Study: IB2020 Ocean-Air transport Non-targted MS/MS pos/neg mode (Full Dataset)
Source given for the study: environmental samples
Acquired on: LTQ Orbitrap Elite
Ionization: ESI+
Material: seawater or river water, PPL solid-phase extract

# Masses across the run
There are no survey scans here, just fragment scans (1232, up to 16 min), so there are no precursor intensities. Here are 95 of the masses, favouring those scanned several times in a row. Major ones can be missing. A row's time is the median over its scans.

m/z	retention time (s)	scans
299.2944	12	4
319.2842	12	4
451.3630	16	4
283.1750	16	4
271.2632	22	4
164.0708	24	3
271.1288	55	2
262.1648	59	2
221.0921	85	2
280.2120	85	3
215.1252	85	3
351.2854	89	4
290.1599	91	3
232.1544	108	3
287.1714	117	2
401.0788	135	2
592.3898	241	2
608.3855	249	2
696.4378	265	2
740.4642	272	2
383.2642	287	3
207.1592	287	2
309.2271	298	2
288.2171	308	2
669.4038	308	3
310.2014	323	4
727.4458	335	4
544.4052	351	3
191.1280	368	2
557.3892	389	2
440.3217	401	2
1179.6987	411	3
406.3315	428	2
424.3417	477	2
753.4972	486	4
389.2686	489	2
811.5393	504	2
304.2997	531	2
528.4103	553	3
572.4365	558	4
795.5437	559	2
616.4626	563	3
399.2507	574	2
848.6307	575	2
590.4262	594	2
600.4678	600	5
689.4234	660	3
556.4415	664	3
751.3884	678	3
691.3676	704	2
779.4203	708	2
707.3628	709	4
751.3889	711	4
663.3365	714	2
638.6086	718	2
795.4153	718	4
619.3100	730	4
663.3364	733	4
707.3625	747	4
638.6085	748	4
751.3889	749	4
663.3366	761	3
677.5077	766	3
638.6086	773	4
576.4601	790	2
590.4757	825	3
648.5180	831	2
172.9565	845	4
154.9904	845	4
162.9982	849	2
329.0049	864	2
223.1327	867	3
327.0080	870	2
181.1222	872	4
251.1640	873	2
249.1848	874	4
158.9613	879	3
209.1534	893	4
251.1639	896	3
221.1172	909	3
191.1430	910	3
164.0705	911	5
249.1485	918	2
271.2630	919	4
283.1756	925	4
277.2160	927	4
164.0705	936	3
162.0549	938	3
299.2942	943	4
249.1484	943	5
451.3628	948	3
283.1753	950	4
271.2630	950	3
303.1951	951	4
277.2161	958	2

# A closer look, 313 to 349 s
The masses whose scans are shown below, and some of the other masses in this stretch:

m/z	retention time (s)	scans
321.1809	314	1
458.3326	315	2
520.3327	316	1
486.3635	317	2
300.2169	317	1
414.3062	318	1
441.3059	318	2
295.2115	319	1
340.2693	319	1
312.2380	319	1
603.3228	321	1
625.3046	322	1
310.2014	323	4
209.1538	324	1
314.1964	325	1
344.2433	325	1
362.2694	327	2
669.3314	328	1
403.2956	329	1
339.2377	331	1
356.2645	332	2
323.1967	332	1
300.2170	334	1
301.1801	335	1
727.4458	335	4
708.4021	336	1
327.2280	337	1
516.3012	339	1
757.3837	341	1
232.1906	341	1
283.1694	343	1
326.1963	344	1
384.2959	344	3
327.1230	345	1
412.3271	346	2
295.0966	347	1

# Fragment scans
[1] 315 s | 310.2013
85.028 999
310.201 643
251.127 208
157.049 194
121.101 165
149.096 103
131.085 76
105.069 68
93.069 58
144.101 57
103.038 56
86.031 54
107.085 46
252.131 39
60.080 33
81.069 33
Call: acylcarnitine; CAR 10:3; C17H27NO4; [M+H]+. Double-bond position and branching are not determined.
Peak formulas, by exact mass:
- 85.028 = C4H5O2+
- 93.069 = C7H9+
- 103.038 = C4H7O3+
- 105.069 = C8H9+
- 107.085 = C8H11+
- 121.101 = C9H13+
- 131.085 = C10H11+
- 144.101 = C7H14NO2+
- 149.096 = C10H13O+
- 157.049 = C7H9O4+
- 251.127 = C14H19O4+ (loss of C3H9N)
- 310.201 = precursor

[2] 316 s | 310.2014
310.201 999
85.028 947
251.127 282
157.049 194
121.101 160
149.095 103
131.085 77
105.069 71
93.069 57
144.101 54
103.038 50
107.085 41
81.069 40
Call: CAR 10:3, C17H27NO4, [M+H]+; acylcarnitine by its class-specific fragments. The chain is known only by its carbons and double bonds.
Peak formulas, by exact mass:
- 81.069 = C6H9+
- 85.028 = C4H5O2+
- 93.069 = C7H9+
- 103.038 = C4H7O3+
- 105.069 = C8H9+
- 107.085 = C8H11+
- 121.101 = C9H13+
- 131.085 = C10H11+
- 144.101 = C7H14NO2+
- 149.095 = C10H13O+
- 157.049 = C7H9O4+
- 251.127 = C14H19O4+ (loss of C3H9N)
- 310.201 = precursor

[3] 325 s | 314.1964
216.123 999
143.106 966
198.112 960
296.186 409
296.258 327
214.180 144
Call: Composition C16H28NO5+; not identified further.
Peak formulas, by exact mass:
- 143.106 = C8H15O2+
- 198.112 = C10H16NO3+
- 214.180 = C12H24NO2+
- 216.123 = C10H18NO4+ (loss of C6H10O)

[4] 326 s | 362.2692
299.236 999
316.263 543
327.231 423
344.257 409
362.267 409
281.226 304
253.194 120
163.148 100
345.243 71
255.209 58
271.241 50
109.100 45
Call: Composition C22H36NO3+; not identified further.
Peak formulas, by exact mass:
- 109.100 = C8H13+
- 163.148 = C12H19+
- 253.194 = C19H25+
- 255.209 = C19H27+
- 271.241 = C20H31+ (loss of C2H5NO3)
- 281.226 = C21H29+
- 299.236 = C21H31O+ (loss of CH5NO2)
- 316.263 = C21H34NO+ (loss of CH2O2)
- 327.231 = C22H31O2+ (loss of H2O + NH3)
- 344.257 = C22H34NO2+ (loss of H2O)
- 362.267 = precursor

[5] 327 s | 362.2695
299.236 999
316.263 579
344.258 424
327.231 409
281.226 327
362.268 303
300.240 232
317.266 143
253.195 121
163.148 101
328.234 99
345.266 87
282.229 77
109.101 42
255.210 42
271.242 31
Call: Composition C22H36NO3+; not identified further.
Peak formulas, by exact mass:
- 109.101 = C8H13+
- 163.148 = C12H19+
- 253.195 = C19H25+
- 255.210 = C19H27+
- 281.226 = C21H29+
- 299.236 = C21H31O+ (loss of CH5NO2)
- 316.263 = C21H34NO+ (loss of CH2O2)
- 327.231 = C22H31O2+ (loss of H2O + NH3)
- 344.258 = C22H34NO2+ (loss of H2O)
- 362.268 = precursor

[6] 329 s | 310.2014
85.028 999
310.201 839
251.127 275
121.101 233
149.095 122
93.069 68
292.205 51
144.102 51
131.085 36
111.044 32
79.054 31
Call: CAR 10:3, C17H27NO4, [M+H]+; acylcarnitine by its class-specific fragments. Double-bond position and branching are not determined.
Peak formulas, by exact mass:
- 85.028 = C4H5O2+
- 93.069 = C7H9+
- 121.101 = C9H13+
- 144.102 = C7H14NO2+
- 149.095 = C10H13O+
- 251.127 = C14H19O4+ (loss of C3H9N)
- 310.201 = precursor

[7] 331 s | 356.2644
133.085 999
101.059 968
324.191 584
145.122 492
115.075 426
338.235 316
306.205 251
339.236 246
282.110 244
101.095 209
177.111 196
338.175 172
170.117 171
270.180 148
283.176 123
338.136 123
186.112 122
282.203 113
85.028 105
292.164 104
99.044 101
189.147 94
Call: Tentatively CCCCOCCOCCOCCOCCOCCOCCO (C16H34O7, [M+NH4]+). Likely class: Organooxygen compounds. A better scan would help confirm this.
Chance of each structure for C16H34O7 [M+NH4]+:
- CCCCOCCOCCOCCOCCOCCOCCO, p=0.65
- CC(C)COCCOCCOCCOCCOCCOCCO, p=0.03
- not listed, p=0.32
Peak formulas, by exact mass:
- 85.028 = C4H5O2+
- 99.044 = C5H7O2+
- 101.059 = C5H9O2+
- 101.095 = C6H13O+
- 115.075 = C6H11O2+
- 133.085 = C6H13O3+
- 145.122 = C8H17O2+
- 170.117 = C9H16NO2+
- 177.111 = C8H17O4+
- 186.112 = C9H16NO3+
- 189.147 = C10H21O3+
- 339.236 = C16H35O7+ (loss of NH3)

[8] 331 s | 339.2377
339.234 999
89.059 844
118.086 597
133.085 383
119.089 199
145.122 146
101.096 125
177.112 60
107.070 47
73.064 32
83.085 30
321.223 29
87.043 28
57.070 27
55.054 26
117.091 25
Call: Composition C16H35O7+; not identified further. Likely class: Organooxygen compounds.
Peak formulas, by exact mass:
- 89.059 = C4H9O2+
- 101.096 = C6H13O+
- 107.070 = C4H11O3+
- 133.085 = C6H13O3+
- 145.122 = C8H17O2+
- 177.112 = C8H17O4+
- 339.234 = precursor

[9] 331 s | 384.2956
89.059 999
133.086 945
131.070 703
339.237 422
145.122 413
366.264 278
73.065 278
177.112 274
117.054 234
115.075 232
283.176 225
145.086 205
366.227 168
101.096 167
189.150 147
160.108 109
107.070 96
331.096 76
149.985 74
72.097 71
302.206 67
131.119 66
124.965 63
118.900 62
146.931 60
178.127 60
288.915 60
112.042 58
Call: C18H42NO7+; most likely C18H38O7 as [M+NH4]+. No structure assigned. Likely class: Organooxygen compounds.
Chance of each structure for C18H38O7 [M+NH4]+:
- CCCCOCCOCCOCCOCCOCCOCCOCC, p=0.18
- not listed, p=0.82
Peak formulas, by exact mass:
- 73.065 = C4H9O+
- 89.059 = C4H9O2+
- 101.096 = C6H13O+
- 107.070 = C4H11O3+
- 115.075 = C6H11O2+
- 117.054 = C5H9O3+
- 131.070 = C6H11O3+
- 133.086 = C6H13O3+
- 145.086 = C7H13O3+
- 145.122 = C8H17O2+
- 177.112 = C8H17O4+
- 189.150 = C13H19N+•

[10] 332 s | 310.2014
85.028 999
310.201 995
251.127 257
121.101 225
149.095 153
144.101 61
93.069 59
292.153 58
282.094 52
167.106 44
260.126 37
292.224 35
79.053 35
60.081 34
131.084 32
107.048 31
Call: [M+H]+ of CAR 10:3, C17H27NO4 (rule-based lipid annotation). The chain is known only by its carbons and double bonds.
Peak formulas, by exact mass:
- 85.028 = C4H5O2+
- 93.069 = C7H9+
- 121.101 = C9H13+
- 144.101 = C7H14NO2+
- 149.095 = C10H13O+
- 167.106 = C10H15O2+
- 251.127 = C14H19O4+ (loss of C3H9N)
- 310.201 = precursor

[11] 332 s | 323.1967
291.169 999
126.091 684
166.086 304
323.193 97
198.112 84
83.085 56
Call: C17H27N2O4+; most likely C17H26N2O4 as [M+H]+. No structure assigned.
Peak formulas, by exact mass:
- 83.085 = C6H11+
- 126.091 = C7H12NO+
- 166.086 = C9H12NO2+
- 198.112 = C10H16NO3+
- 291.169 = C16H23N2O3+ (loss of CH4O)
- 323.193 = precursor

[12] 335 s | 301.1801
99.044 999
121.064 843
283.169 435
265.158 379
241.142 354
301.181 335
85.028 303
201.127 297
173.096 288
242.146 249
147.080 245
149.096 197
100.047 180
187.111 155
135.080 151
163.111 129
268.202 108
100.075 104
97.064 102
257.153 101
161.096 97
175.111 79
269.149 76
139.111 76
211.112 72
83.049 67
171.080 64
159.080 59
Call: Composition C19H25O3+; not identified further.
Peak formulas, by exact mass:
- 83.049 = C5H7O+
- 85.028 = C4H5O2+
- 97.064 = C6H9O+
- 99.044 = C5H7O2+
- 121.064 = C8H9O+
- 135.080 = C9H11O+
- 139.111 = C9H15O+
- 147.080 = C10H11O+
- 149.096 = C10H13O+
- 159.080 = C11H11O+
- 161.096 = C11H13O+
- 163.111 = C11H15O+
- 171.080 = C12H11O+
- 173.096 = C12H13O+
- 175.111 = C12H15O+
- 187.111 = C13H15O+
- 201.127 = C14H17O+
- 211.112 = C15H15O+ (loss of C4H10O2)
- 257.153 = C17H21O2+ (loss of C2H4O)
- 265.158 = C19H21O+ (loss of 2 H2O)
- 283.169 = C19H23O2+ (loss of H2O)
- 301.181 = precursor

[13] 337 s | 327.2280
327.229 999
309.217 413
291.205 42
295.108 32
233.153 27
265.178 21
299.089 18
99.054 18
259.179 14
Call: Precursor loses H2O to 309.217, 2 H2O to 291.205. Tentative formulas, best first: C17H31N2O4+ 0.95. Top candidate: [M+H]+ of C17H30N2O4. Assuming C17H31N2O4+: assigned ions: 309.217 C17H29N2O3+, 291.205 C17H27N2O2+, 265.178 C16H25O3+, 233.153 C15H21O2+, 99.054 C4H7N2O+.

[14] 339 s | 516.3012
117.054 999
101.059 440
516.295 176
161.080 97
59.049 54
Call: C22H46NO12+; most likely C22H42O12 as [M+NH4]+. No structure assigned. Likely class: Carboxylic acids and derivatives.
Chance of each structure for C22H42O12 [M+NH4]+:
- CCOC(=O)CCOCCOCCOCCOCCOCCOCCOCCOCC(=O)OC, p=0.06
- COC(=O)COCCOCCOCCOCCOCCOCCOCCOCCOCC(C)=O (in silico), p=0.05
- COC(=O)CCCOCCOCCOCCOCCOCCOCCOCCOCC(=O)OC (in silico), p=0.03
- not listed, p=0.86
Peak formulas, by exact mass:
- 59.049 = C3H7O+
- 101.059 = C5H9O2+
- 117.054 = C5H9O3+
- 161.080 = C7H13O4+
- 516.295 = precursor

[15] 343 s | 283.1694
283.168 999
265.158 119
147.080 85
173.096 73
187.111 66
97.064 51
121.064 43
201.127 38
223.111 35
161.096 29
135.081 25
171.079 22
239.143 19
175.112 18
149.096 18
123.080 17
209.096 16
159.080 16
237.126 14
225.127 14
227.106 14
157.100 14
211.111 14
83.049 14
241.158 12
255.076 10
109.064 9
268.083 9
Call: Composition C19H23O2+; not identified further. Likely class: Steroids and steroid derivatives.
Peak formulas, by exact mass:
- 83.049 = C5H7O+
- 97.064 = C6H9O+
- 109.064 = C7H9O+
- 121.064 = C8H9O+
- 123.080 = C8H11O+
- 135.081 = C9H11O+
- 147.080 = C10H11O+
- 149.096 = C10H13O+
- 157.100 = C12H13+
- 159.080 = C11H11O+
- 161.096 = C11H13O+
- 171.079 = C12H11O+
- 173.096 = C12H13O+
- 175.112 = C12H15O+
- 187.111 = C13H15O+ (loss of C6H8O)
- 201.127 = C14H17O+ (loss of C5H6O)
- 209.096 = C15H13O+ (loss of C4H10O)
- 211.111 = C15H15O+ (loss of C4H8O)
- 223.111 = C16H15O+ (loss of C3H8O)
- 225.127 = C16H17O+ (loss of C3H6O)
- 227.106 = C15H15O2+ (loss of C4H8)
- 237.126 = C17H17O+ (loss of C2H6O)
- 241.158 = C17H21O+ (loss of C2H2O)
- 265.158 = C19H21O+ (loss of H2O)
- 283.168 = precursor

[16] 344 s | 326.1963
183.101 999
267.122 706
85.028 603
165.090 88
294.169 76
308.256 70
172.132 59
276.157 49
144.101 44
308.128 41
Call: Level 3: CAR 10:3;O | C17H27NO5 | [M+H]+.
Peak formulas, by exact mass:
- 85.028 = C4H5O2+
- 144.101 = C7H14NO2+
- 165.090 = C10H13O2+
- 172.132 = C9H18NO2+
- 183.101 = C10H15O3+
- 267.122 = C14H19O5+ (loss of C3H9N)
- 294.169 = C16H24NO4+ (loss of CH4O)

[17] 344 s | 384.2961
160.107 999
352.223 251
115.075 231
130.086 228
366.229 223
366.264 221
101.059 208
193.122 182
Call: By mass alone: 160.107 C6H14N3O2+, 130.086 C6H12NO2+, 115.075 C6H11O2+, 101.059 C5H9O2+.

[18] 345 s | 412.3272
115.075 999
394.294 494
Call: C20H46NO7+; most likely C20H42O7 as [M+NH4]+. No structure assigned. Likely class: Organooxygen compounds. A better scan would help confirm this.
Chance of each structure for C20H42O7 [M+NH4]+:
- CCOC(C)COC(C)COC(C)COC(C)COC(C)COC(C)CO, p=0.35
- CCOCC(C)OCC(C)OCC(C)OCC(C)OCC(C)OCC(C)O, p=0.22
- not listed, p=0.43
Peak formulas, by exact mass:
- 115.075 = C6H11O2+

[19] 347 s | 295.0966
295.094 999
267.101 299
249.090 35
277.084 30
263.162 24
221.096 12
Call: Composition C18H15O4+; not identified further.
Peak formulas, by exact mass:
- 221.096 = C16H13O+ (loss of C2H2O3)
- 249.090 = C17H13O2+ (loss of CH2O2)
- 267.101 = C17H15O3+ (loss of CO)
- 277.084 = C18H13O3+ (loss of H2O)
- 295.094 = precursor

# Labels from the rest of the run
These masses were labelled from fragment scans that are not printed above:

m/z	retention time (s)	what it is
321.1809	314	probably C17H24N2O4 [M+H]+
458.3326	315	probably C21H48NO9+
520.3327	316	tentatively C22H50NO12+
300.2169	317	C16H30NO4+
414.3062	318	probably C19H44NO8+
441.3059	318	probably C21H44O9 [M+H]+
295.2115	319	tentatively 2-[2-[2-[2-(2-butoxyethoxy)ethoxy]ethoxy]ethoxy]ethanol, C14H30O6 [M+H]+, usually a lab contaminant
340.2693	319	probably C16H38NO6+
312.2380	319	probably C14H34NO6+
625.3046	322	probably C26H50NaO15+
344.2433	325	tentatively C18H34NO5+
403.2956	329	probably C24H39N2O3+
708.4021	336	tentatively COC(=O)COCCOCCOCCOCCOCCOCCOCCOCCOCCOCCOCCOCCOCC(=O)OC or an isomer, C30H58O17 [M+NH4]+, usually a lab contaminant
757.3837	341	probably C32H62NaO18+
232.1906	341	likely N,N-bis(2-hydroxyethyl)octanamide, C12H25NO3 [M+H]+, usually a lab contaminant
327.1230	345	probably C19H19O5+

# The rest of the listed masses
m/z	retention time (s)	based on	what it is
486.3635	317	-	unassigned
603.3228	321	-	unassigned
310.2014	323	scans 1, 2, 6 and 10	CAR 10:3, C17H27NO4 [M+H]+
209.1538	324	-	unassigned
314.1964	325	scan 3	C16H28NO5+
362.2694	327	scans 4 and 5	C22H36NO3+
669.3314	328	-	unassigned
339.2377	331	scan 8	C16H35O7+
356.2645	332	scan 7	tentatively CCCCOCCOCCOCCOCCOCCOCCO, C16H34O7 [M+NH4]+, usually a lab contaminant
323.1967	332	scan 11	probably C17H26N2O4 [M+H]+
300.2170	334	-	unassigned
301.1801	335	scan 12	C19H25O3+
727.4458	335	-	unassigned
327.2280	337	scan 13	unassigned
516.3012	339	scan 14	probably C22H42O12 [M+NH4]+
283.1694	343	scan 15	C19H23O2+
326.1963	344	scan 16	CAR 10:3;O, C17H27NO5 [M+H]+
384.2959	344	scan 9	probably C18H38O7 [M+NH4]+
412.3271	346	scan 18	probably C20H42O7 [M+NH4]+
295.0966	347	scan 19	C18H15O4+